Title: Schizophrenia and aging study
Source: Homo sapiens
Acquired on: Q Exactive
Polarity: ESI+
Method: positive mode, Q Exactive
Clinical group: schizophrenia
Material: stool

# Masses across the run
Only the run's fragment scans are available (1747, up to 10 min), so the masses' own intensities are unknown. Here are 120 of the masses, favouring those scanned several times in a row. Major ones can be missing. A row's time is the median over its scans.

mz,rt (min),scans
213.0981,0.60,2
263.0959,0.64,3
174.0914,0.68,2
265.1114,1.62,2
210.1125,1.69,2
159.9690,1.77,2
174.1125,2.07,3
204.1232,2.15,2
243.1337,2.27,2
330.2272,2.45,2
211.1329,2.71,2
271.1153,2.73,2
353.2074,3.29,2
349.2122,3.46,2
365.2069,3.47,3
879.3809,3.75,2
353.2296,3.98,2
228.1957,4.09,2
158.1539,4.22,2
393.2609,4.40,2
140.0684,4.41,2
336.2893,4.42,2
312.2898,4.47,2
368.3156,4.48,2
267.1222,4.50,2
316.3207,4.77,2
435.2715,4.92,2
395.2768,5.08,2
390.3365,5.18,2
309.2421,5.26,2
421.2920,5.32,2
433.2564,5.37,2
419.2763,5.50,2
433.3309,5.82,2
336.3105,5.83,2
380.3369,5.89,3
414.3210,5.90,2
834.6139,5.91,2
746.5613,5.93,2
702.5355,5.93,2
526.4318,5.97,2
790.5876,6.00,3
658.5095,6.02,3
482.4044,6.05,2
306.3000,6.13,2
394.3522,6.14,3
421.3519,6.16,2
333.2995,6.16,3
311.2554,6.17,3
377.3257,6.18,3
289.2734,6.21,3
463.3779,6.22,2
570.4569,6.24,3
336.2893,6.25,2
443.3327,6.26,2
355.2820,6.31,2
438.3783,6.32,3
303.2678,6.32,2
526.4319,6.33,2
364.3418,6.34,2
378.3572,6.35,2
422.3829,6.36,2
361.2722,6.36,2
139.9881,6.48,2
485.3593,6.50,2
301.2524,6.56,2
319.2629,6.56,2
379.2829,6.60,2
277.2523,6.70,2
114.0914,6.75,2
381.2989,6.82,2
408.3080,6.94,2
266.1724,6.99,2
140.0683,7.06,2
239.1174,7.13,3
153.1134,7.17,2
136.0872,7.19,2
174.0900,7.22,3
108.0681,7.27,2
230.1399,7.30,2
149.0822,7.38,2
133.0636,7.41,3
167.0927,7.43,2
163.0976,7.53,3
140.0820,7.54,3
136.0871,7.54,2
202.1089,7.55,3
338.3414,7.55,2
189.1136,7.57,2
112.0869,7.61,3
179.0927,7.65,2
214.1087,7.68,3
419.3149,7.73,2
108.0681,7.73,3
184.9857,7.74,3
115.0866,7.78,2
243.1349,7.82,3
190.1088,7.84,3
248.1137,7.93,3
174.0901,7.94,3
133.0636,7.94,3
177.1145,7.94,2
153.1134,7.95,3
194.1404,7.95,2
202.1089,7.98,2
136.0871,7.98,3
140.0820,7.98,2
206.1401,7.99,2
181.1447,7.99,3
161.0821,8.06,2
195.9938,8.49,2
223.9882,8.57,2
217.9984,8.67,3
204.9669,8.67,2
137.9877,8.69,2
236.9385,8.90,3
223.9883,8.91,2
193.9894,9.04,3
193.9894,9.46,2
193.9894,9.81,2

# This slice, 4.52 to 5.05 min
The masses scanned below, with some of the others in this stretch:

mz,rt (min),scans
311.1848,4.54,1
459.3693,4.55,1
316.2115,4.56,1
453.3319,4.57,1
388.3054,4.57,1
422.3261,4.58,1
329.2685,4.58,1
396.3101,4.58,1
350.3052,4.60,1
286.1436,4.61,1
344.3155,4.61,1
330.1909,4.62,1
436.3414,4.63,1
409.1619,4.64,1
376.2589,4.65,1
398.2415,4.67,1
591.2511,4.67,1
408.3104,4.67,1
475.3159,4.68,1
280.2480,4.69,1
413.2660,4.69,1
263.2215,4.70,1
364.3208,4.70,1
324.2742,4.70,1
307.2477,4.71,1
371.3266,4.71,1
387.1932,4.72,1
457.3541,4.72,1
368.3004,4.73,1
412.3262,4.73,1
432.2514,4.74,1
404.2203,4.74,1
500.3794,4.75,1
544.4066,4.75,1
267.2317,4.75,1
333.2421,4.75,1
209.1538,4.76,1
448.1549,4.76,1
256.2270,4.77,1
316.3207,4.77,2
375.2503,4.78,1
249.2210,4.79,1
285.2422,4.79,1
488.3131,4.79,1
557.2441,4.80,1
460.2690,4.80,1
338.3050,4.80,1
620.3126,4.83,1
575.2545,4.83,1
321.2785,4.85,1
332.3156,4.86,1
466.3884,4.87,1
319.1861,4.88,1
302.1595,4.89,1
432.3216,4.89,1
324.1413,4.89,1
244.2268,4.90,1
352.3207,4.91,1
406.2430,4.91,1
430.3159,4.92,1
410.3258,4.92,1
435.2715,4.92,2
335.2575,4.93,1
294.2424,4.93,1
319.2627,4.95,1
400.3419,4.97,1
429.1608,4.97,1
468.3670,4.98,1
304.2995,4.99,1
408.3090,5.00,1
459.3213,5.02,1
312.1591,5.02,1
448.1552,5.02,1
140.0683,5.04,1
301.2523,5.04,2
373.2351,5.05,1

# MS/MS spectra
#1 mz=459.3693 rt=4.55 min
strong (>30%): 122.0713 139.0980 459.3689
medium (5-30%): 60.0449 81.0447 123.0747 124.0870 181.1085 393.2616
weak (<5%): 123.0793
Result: Low-mass fragments fit 139.0980 C6H11N4+, 124.0870 C6H10N3+, 122.0713 C6H8N3+, 81.0447 C4H5N2+, 60.0449 C2H6NO+. Tentative formulas, best first: C27H47N4O2+ 0.23. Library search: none.

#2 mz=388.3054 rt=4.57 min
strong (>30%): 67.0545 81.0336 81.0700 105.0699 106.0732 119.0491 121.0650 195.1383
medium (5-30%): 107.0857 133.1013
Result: Ion C21H42NO5+, likely [M+NH4]+ of C21H38O5; structure open.
Assigned peaks:
- 67.0545 = C5H7+
- 81.0336 = C5H5O+
- 81.0700 = C6H9+
- 105.0699 = C8H9+
- 107.0857 = C8H11+
- 119.0491 = C8H7O+
- 121.0650 = C8H9O+
- 133.1013 = C10H13+
- 195.1383 = C12H19O2+

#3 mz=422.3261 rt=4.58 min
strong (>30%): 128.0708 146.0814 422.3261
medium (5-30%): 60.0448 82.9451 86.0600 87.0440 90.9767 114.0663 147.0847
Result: The ion is C25H44NO4+.
Assigned peaks:
- 60.0448 = C2H6NO+
- 86.0600 = C4H8NO+
- 87.0440 = C4H7O2+
- 128.0708 = C6H10NO2+
- 146.0814 = C6H12NO3+
- 422.3261 = precursor

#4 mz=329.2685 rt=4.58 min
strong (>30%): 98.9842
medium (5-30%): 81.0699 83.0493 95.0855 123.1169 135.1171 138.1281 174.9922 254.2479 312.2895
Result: Tentative composition C19H37O4+. Much of the strong signal is not assigned to this ion.

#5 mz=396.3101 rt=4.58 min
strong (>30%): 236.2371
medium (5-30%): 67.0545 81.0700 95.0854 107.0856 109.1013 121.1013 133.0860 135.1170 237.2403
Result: The ion is C23H42NO4+.
Assigned peaks:
- 67.0545 = C5H7+
- 81.0700 = C6H9+
- 95.0854 = C7H11+
- 107.0856 = C8H11+
- 109.1013 = C8H13+
- 121.1013 = C9H13+
- 135.1170 = C10H15+
- 236.2371 = C16H30N+

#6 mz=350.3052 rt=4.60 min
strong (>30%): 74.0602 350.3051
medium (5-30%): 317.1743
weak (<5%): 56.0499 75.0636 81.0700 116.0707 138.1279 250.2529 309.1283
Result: The ion is C22H40NO2+.
Assigned peaks:
- 74.0602 = C3H8NO+
- 116.0707 = C5H10NO2+
- 250.2529 = C17H32N+
- 350.3051 = precursor

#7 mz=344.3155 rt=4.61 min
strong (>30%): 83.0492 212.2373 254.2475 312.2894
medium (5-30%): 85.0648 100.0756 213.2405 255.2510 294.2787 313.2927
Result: Ion C20H42NO3+, likely [M+H]+ of C20H41NO3; structure open.
Assigned peaks:
- 83.0492 = C5H7O+
- 85.0648 = C5H9O+
- 100.0756 = C5H10NO+
- 212.2373 = C14H30N+
- 254.2475 = C16H32NO+ (loss of C4H10O2)
- 294.2787 = C19H36NO+
- 312.2894 = C19H38NO2+ (loss of CH4O)

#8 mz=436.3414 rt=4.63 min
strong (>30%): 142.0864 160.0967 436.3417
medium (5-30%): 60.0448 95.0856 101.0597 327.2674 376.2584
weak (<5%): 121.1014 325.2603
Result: The ion is C26H46NO4+.
Assigned peaks:
- 60.0448 = C2H6NO+
- 95.0856 = C7H11+
- 101.0597 = C5H9O2+
- 121.1014 = C9H13+
- 142.0864 = C7H12NO2+
- 160.0967 = C7H14NO3+
- 327.2674 = C23H35O+
- 436.3417 = precursor

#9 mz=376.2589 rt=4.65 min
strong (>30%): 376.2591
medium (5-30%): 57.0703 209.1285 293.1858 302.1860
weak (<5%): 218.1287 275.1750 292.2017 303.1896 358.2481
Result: The ion is C21H34N3O3+. Class: Benzene and substituted derivatives.
Assigned peaks:
- 57.0703 = C4H9+
- 209.1285 = C11H17N2O2+
- 218.1287 = C12H16N3O+
- 275.1750 = C16H23N2O2+
- 292.2017 = C16H26N3O2+ (loss of C5H8O)
- 293.1858 = C16H25N2O3+ (loss of C5H9N)
- 302.1860 = C17H24N3O2+ (loss of C4H10O)
- 358.2481 = C21H32N3O2+ (loss of H2O)
- 376.2591 = precursor

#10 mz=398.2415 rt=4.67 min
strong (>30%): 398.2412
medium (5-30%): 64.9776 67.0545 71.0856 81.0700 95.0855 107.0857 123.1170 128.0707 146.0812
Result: [M+Na]+ of C21H33N3O3; best candidate, uncertain: CC(C)(C)C(=O)Nc1cc(NC(=O)C(C)(C)C)cc(NC(=O)C(C)(C)C)c1. This ion alone may not settle the call.
Assigned peaks:
- 67.0545 = C5H7+
- 71.0856 = C5H11+
- 81.0700 = C6H9+
- 95.0855 = C7H11+
- 107.0857 = C8H11+
- 123.1170 = C9H15+
- 128.0707 = C6H10NO2+
- 146.0812 = C6H12NO3+
- 398.2412 = precursor

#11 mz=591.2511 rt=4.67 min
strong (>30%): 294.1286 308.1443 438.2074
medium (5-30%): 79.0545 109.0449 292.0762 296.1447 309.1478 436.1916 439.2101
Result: Ion C33H36FN2O7+, likely [M+H]+ of C33H35FN2O7; structure open.
Assigned peaks:
- 109.0449 = C7H6F+
- 296.1447 = C19H19FNO+

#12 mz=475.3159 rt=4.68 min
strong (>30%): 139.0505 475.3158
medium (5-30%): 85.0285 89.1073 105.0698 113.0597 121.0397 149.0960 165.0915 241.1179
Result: Tentative composition C27H43N2O5+.
Assigned peaks:
- 85.0285 = C4H5O2+
- 89.1073 = C4H13N2+
- 105.0698 = C8H9+
- 113.0597 = C6H9O2+
- 121.0397 = C6H5N2O+
- 139.0505 = C6H7N2O2+
- 149.0960 = C10H13O+
- 165.0915 = C10H13O2+
- 241.1179 = C11H17N2O4+
- 475.3158 = precursor

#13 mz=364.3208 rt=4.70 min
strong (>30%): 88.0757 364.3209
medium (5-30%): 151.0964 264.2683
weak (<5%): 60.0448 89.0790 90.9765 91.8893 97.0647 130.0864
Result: Tentative composition C23H42NO2+.
Assigned peaks:
- 88.0757 = C4H10NO+
- 130.0864 = C6H12NO2+
- 264.2683 = C18H34N+
- 364.3209 = precursor

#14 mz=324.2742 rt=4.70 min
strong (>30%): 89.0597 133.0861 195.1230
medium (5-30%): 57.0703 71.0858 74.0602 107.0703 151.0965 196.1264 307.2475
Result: The ion is C16H38NO5+. Class: Organooxygen compounds.
Assigned peaks:
- 57.0703 = C4H9+
- 71.0858 = C5H11+
- 89.0597 = C4H9O2+
- 107.0703 = C4H11O3+
- 133.0861 = C6H13O3+
- 151.0965 = C6H15O4+
- 195.1230 = C8H19O5+
- 307.2475 = C16H35O5+ (loss of NH3)

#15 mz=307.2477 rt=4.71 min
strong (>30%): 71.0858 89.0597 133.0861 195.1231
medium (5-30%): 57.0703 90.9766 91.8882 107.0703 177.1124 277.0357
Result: The ion is C16H35O5+. Class: Organooxygen compounds.
Assigned peaks:
- 57.0703 = C4H9+
- 71.0858 = C5H11+
- 89.0597 = C4H9O2+
- 107.0703 = C4H11O3+
- 133.0861 = C6H13O3+
- 177.1124 = C8H17O4+
- 195.1231 = C8H19O5+

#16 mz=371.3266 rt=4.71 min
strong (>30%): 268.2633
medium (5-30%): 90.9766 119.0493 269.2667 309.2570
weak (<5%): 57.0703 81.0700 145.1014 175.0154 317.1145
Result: C21H43N2O3, [M]+: Myristamidopropyl betaine or an isomer (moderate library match). CCCCCCCCCCCCCC(=O)NCCC[N+](C)(C)CC(=O)O The spectrum does not place double bonds or branches.
Assigned peaks:
- 57.0703 = C4H9+
- 81.0700 = C6H9+
- 268.2633 = C17H34NO+

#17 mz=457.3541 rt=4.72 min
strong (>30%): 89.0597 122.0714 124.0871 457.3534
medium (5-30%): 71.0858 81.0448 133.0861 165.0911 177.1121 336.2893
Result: Low-mass fragments fit 165.0911 C10H13O2+, 133.0861 C6H13O3+, 124.0871 C6H10N3+, 122.0714 C6H8N3+, 89.0597 C4H9O2+, 81.0448 C4H5N2+, 71.0858 C5H11+. Formula: undetermined. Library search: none.

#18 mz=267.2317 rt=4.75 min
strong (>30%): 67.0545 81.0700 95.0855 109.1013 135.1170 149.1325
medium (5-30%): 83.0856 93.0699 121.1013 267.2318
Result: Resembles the [M+H-H2O]+ spectrum of FA 18:2;O (m/z 279.2319); the precursor differs by -C. That gives C17H31O2+. Treat the relationship as a lead only.
Assigned peaks:
- 67.0545 = C5H7+
- 81.0700 = C6H9+
- 83.0856 = C6H11+
- 93.0699 = C7H9+
- 95.0855 = C7H11+
- 109.1013 = C8H13+
- 121.1013 = C9H13+
- 135.1170 = C10H15+
- 149.1325 = C11H17+
- 267.2318 = precursor

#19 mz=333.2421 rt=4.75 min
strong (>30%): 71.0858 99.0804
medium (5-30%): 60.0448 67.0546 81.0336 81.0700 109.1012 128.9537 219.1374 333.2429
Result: The ion is C21H33O3+.
Assigned peaks:
- 67.0546 = C5H7+
- 71.0858 = C5H11+
- 81.0336 = C5H5O+
- 81.0700 = C6H9+
- 99.0804 = C6H11O+
- 109.1012 = C8H13+
- 219.1374 = C14H19O2+
- 333.2429 = precursor

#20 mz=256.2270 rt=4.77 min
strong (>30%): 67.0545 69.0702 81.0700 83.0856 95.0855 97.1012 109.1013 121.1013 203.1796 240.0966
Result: The ion is C15H30NO2+.
Assigned peaks:
- 67.0545 = C5H7+
- 69.0702 = C5H9+
- 81.0700 = C6H9+
- 83.0856 = C6H11+
- 95.0855 = C7H11+
- 97.1012 = C7H13+
- 109.1013 = C8H13+
- 121.1013 = C9H13+
- 203.1796 = C15H23+ (loss of 2 H2O + NH3)

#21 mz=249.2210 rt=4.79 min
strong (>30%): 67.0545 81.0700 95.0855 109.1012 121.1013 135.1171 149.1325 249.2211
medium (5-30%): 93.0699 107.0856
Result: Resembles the [M+H-H2O]+ spectrum of FA 17:2;O (m/z 265.2162); the precursor differs by -O. That gives C17H29O+. Treat the relationship as a lead only.
Assigned peaks:
- 67.0545 = C5H7+
- 81.0700 = C6H9+
- 93.0699 = C7H9+
- 95.0855 = C7H11+
- 107.0856 = C8H11+
- 109.1012 = C8H13+
- 121.1013 = C9H13+
- 135.1171 = C10H15+
- 149.1325 = C11H17+
- 249.2211 = precursor

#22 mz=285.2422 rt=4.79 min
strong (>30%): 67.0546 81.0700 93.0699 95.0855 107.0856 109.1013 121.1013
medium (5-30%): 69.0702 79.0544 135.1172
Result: The ion is C17H33O3+.
Assigned peaks:
- 67.0546 = C5H7+
- 69.0702 = C5H9+
- 79.0544 = C6H7+
- 81.0700 = C6H9+
- 93.0699 = C7H9+
- 95.0855 = C7H11+
- 107.0856 = C8H11+
- 109.1013 = C8H13+
- 121.1013 = C9H13+
- 135.1172 = C10H15+

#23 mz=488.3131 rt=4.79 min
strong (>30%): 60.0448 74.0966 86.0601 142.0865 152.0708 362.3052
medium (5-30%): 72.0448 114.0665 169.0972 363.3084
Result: Low-mass fragments fit 169.0972 C8H13N2O2+, 152.0708 C8H10NO2+, 142.0865 C7H12NO2+, 114.0665 C4H8N3O+, 86.0601 C4H8NO+, 74.0966 C4H12N+, 72.0448 C3H6NO+, 60.0448 C2H6NO+. Formula: undetermined. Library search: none.

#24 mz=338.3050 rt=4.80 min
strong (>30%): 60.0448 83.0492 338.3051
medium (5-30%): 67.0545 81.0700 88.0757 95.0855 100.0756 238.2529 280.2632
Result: The ion is C21H40NO2+.
Assigned peaks:
- 60.0448 = C2H6NO+
- 67.0545 = C5H7+
- 81.0700 = C6H9+
- 83.0492 = C5H7O+
- 88.0757 = C4H10NO+
- 95.0855 = C7H11+
- 100.0756 = C5H10NO+
- 238.2529 = C16H32N+
- 280.2632 = C18H34NO+ (loss of C3H6O)
- 338.3051 = precursor

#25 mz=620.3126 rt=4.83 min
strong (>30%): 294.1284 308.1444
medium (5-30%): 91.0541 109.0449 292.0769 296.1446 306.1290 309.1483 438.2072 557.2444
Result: Ion C35H43FN3O6+, likely [M+NH4]+ of C35H39FN2O6; structure open.
Assigned peaks:
- 91.0541 = C7H7+
- 109.0449 = C7H6F+
- 292.0769 = C18H11FNO2+
- 296.1446 = C19H19FNO+
- 306.1290 = C20H17FNO+
- 557.2444 = C33H34FN2O5+

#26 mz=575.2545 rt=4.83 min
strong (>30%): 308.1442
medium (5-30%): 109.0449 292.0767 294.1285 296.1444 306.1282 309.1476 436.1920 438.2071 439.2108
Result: Ion C33H36FN2O6+, likely [M+H]+ of C33H35FN2O6; structure open.
Assigned peaks:
- 109.0449 = C7H6F+

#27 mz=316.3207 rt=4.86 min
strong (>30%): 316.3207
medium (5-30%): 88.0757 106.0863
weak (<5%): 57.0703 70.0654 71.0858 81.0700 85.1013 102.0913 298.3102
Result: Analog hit: 2,2'-(Tetradecylimino)diethanol | CCCCCCCCCCCCCCN(CCO)CCO | [M+H]+ | delta +14.0157 | +CH2. Likely C19H41NO2, observed as [M+H]+. Treat the relationship as a lead only.
Assigned peaks:
- 57.0703 = C4H9+
- 70.0654 = C4H8N+
- 71.0858 = C5H11+
- 85.1013 = C6H13+
- 88.0757 = C4H10NO+
- 102.0913 = C5H12NO+
- 106.0863 = C4H12NO2+
- 298.3102 = C19H40NO+ (loss of H2O)
- 316.3207 = precursor

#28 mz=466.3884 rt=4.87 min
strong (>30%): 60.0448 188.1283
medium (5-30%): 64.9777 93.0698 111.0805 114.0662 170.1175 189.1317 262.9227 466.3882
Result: Tentative composition C28H52NO4+.
Assigned peaks:
- 60.0448 = C2H6NO+
- 93.0698 = C7H9+
- 111.0805 = C7H11O+
- 170.1175 = C9H16NO2+
- 188.1283 = C9H18NO3+
- 466.3882 = precursor

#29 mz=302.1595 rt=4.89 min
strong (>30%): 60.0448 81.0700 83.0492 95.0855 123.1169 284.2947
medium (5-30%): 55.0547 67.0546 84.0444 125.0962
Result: The ion is C14H24NO6+.
Assigned peaks:
- 55.0547 = C4H7+
- 60.0448 = C2H6NO+
- 67.0546 = C5H7+
- 81.0700 = C6H9+
- 83.0492 = C5H7O+
- 84.0444 = C4H6NO+
- 95.0855 = C7H11+
- 123.1169 = C9H15+
- 125.0962 = C8H13O+

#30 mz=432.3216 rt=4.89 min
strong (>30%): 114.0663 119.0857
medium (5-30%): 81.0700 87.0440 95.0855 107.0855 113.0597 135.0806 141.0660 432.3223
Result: Tentative formulas, best first: C25H42N3O3+ 0.83. Top candidate: [M+H]+ of C25H41N3O3. Under C25H42N3O3+: assigned ions: 141.0660 C6H9N2O2+, 135.0806 C9H11O+, 119.0857 C9H11+, 114.0663 C4H8N3O+, 113.0597 C6H9O2+, 107.0855 C8H11+, 95.0855 C7H11+, 87.0440 C4H7O2+, 81.0700 C6H9+. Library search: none.

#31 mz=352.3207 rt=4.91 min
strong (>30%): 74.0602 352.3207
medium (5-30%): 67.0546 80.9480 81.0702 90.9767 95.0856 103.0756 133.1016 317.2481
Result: Tentative composition C22H42NO2+. This ion alone may not settle the call.
Assigned peaks:
- 67.0546 = C5H7+
- 74.0602 = C3H8NO+
- 81.0702 = C6H9+
- 95.0856 = C7H11+
- 103.0756 = C5H11O2+
- 133.1016 = C10H13+
- 352.3207 = precursor

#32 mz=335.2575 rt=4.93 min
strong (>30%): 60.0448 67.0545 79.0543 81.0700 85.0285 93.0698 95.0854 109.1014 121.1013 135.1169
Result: The ion is C21H35O3+.
Assigned peaks:
- 67.0545 = C5H7+
- 79.0543 = C6H7+
- 81.0700 = C6H9+
- 85.0285 = C4H5O2+
- 93.0698 = C7H9+
- 95.0854 = C7H11+
- 109.1014 = C8H13+
- 121.1013 = C9H13+
- 135.1169 = C10H15+

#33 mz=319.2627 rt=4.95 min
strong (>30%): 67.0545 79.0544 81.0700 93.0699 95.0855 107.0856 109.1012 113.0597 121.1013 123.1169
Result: The ion is C21H35O2+.
Assigned peaks:
- 67.0545 = C5H7+
- 79.0544 = C6H7+
- 81.0700 = C6H9+
- 93.0699 = C7H9+
- 95.0855 = C7H11+
- 107.0856 = C8H11+
- 109.1012 = C8H13+
- 113.0597 = C6H9O2+
- 121.1013 = C9H13+
- 123.1169 = C9H15+

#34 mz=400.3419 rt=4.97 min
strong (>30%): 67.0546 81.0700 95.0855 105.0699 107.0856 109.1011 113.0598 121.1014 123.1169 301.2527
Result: The ion is C23H46NO4+.
Assigned peaks:
- 67.0546 = C5H7+
- 81.0700 = C6H9+
- 95.0855 = C7H11+
- 105.0699 = C8H9+
- 107.0856 = C8H11+
- 109.1011 = C8H13+
- 113.0598 = C6H9O2+
- 121.1014 = C9H13+
- 123.1169 = C9H15+
- 301.2527 = C21H33O+

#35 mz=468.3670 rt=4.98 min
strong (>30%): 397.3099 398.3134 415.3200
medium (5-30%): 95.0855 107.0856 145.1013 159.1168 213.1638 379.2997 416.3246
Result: [M+NH4]+ of C27H46O5; probably trihydroxycholestanoic acid, CC(CCCC(C)C1CCC2C3C(O)CC4CC(O)CCC4(C)C3CC(O)C12C)C(=O)O or a near isomer. Class: Steroids and steroid derivatives.
Ranked candidates for C27H46O5 [M+NH4]+:
- 0.42 trihydroxycholestanoic acid, CC(CCCC(C)C1CCC2C3C(O)CC4CC(O)CCC4(C)C3CC(O)C12C)C(=O)O
- 0.09 CCC1C(O)C2C(CC(O)C3(C)C(C(C)CC(C)C(=O)O)CCC23)C2(C)CCC(O)CC12
- 0.06 3alpha,7alpha,24-trihydroxy-5beta-cholestan-26-oic acid, CC(CCC(O)C(C)C(=O)O)C1CCC2C3C(O)CC4CC(O)CCC4(C)C3CCC12C
- 0.05 1beta,3alpha,7alpha-trihydroxy-5beta-cholestan-26-oic acid, CC(CCCC(C)C1CCC2C3C(O)CC4CC(O)CC(O)C4(C)C3CCC12C)C(=O)O
- 0.05 CCCC1C(O)C2C(CC(O)C3(C)C(C(C)CCC(=O)O)CCC23)C2(C)CCC(O)CC12
- 0.33 not listed
Assigned peaks:
- 95.0855 = C7H11+
- 107.0856 = C8H11+
- 145.1013 = C11H13+
- 159.1168 = C12H15+
- 213.1638 = C16H21+
- 379.2997 = C27H39O+
- 397.3099 = C27H41O2+
- 415.3200 = C27H43O3+ (loss of 2 H2O + NH3)

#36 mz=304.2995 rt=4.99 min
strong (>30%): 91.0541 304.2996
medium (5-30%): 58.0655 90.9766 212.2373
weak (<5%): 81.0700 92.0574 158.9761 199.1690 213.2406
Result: [M]+ of C21H38N; probably Benzododecinium, CCCCCCCCCCCC[N+](C)(C)Cc1ccccc1 or a near isomer. A better scan would help confirm this.
Assigned peaks:
- 58.0655 = C3H8N+
- 81.0700 = C6H9+
- 91.0541 = C7H7+
- 212.2373 = C14H30N+ (loss of C7H8)
- 304.2996 = precursor

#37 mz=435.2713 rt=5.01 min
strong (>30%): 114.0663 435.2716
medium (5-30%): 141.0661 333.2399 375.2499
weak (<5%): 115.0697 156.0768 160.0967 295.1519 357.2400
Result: Tentative composition C23H40NaO6+. A better scan would help confirm this.

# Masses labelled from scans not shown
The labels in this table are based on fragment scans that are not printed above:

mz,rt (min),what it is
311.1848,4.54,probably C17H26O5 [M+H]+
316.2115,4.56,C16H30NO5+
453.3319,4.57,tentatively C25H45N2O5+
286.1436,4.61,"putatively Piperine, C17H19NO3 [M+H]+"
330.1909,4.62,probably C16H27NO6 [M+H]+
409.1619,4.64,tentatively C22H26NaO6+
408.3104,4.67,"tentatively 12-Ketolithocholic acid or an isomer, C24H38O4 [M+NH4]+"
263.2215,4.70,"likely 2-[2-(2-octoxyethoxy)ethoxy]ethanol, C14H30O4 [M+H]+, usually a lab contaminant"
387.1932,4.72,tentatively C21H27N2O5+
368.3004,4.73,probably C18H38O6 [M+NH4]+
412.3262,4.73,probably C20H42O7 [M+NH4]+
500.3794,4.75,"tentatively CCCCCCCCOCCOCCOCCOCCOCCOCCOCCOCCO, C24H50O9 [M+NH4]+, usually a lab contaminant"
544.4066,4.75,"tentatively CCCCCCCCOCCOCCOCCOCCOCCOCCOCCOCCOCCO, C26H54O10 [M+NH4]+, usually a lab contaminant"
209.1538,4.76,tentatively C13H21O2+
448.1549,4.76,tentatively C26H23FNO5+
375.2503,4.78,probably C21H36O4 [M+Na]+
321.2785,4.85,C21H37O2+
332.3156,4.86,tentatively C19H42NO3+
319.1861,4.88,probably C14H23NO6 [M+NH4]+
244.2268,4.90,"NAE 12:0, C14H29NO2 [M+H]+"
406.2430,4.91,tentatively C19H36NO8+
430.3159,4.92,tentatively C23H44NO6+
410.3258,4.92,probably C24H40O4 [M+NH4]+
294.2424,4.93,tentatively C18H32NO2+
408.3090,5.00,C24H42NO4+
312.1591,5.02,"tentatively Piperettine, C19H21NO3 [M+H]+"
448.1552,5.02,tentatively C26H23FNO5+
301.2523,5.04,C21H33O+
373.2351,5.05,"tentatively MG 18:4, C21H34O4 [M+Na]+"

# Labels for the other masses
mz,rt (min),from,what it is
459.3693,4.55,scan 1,unknown
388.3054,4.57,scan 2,probably C21H38O5 [M+NH4]+
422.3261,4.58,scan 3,C25H44NO4+
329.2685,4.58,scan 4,tentatively C19H37O4+ (the spectrum may be mixed)
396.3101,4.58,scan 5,C23H42NO4+
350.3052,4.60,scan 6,C22H40NO2+
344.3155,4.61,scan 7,probably C20H41NO3 [M+H]+
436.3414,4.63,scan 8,C26H46NO4+
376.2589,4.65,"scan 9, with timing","probably [M+H]+ of the molecule that gives 398.2415 (C21H33N3O3), usually a lab contaminant"
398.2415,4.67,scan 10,"tentatively CC(C)(C)C(=O)Nc1cc(NC(=O)C(C)(C)C)cc(NC(=O)C(C)(C)C)c1, C21H33N3O3 [M+Na]+, usually a lab contaminant"
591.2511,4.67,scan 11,probably C33H35FN2O7 [M+H]+
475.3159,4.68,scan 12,tentatively C27H43N2O5+
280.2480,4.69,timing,"probably [M+NH4]+ of the molecule that gives 263.2215 (likely 2-[2-(2-octoxyethoxy)ethoxy]ethanol), usually a lab contaminant"
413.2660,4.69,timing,probably [M+Na]+ of the molecule that gives 408.3104 (tentatively 12-Ketolithocholic acid or an isomer)
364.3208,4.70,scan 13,tentatively C23H42NO2+
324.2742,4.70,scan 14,C16H38NO5+
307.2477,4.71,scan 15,C16H35O5+
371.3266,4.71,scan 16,"tentatively Myristamidopropyl betaine or an isomer, C21H43N2O3 [M]+, usually a lab contaminant"
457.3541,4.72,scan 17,unknown
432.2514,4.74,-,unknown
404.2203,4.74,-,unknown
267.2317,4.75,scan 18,C17H31O2+
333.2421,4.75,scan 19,C21H33O3+
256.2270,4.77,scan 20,C15H30NO2+
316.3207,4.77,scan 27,probably C19H41NO2 [M+H]+
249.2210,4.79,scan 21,C17H29O+
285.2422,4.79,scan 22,C17H33O3+
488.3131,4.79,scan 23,unknown
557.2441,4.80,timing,probably [M+H-H2O]+ of the molecule that gives 575.2545 (C33H35FN2O6)
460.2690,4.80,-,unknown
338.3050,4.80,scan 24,C21H40NO2+
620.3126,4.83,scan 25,probably C35H39FN2O6 [M+NH4]+
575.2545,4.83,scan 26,probably C33H35FN2O6 [M+H]+
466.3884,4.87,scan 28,tentatively C28H52NO4+
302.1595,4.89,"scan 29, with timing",probably [M+H]+ of the molecule that gives 319.1861 (C14H23NO6)
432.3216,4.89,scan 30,unknown
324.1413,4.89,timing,probably [M+Na]+ of the molecule that gives 319.1861 (C14H23NO6)
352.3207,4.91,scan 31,tentatively C22H42NO2+
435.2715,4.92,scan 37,tentatively C23H40NaO6+
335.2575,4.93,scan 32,C21H35O3+
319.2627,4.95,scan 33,C21H35O2+
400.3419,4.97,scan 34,C23H46NO4+
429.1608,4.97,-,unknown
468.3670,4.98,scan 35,"likely trihydroxycholestanoic acid or an isomer, C27H46O5 [M+NH4]+"
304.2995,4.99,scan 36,"likely Benzododecinium or an isomer, C21H38N [M]+, usually a lab contaminant"
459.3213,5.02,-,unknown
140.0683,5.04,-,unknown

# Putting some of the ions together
- At 4.67 min, 2 masses probably come from one molecule, tentatively CC(C)(C)C(=O)Nc1cc(NC(=O)C(C)(C)C)cc(NC(=O)C(C)(C)C)c1 (C21H33N3O3), usually a lab contaminant: 398.2415 [M+Na]+ and 376.2589 [M+H]+.
- At 4.67 min, 2 masses probably come from one molecule, tentatively 12-Ketolithocholic acid or an isomer (C24H38O4): 408.3104 [M+NH4]+ and 413.2660 [M+Na]+.
- At 4.70 min, 2 masses probably come from one molecule, likely 2-[2-(2-octoxyethoxy)ethoxy]ethanol (C14H30O4), usually a lab contaminant: 263.2215 [M+H]+ and 280.2480 [M+NH4]+.
- At 4.83 min, 2 masses probably come from one molecule, C33H35FN2O6: 575.2545 [M+H]+ and 557.2441 [M+H-H2O]+.
- At 4.88 min, 3 masses probably come from one molecule, C14H23NO6: 319.1861 [M+NH4]+, 302.1595 [M+H]+ and 324.1413 [M+Na]+.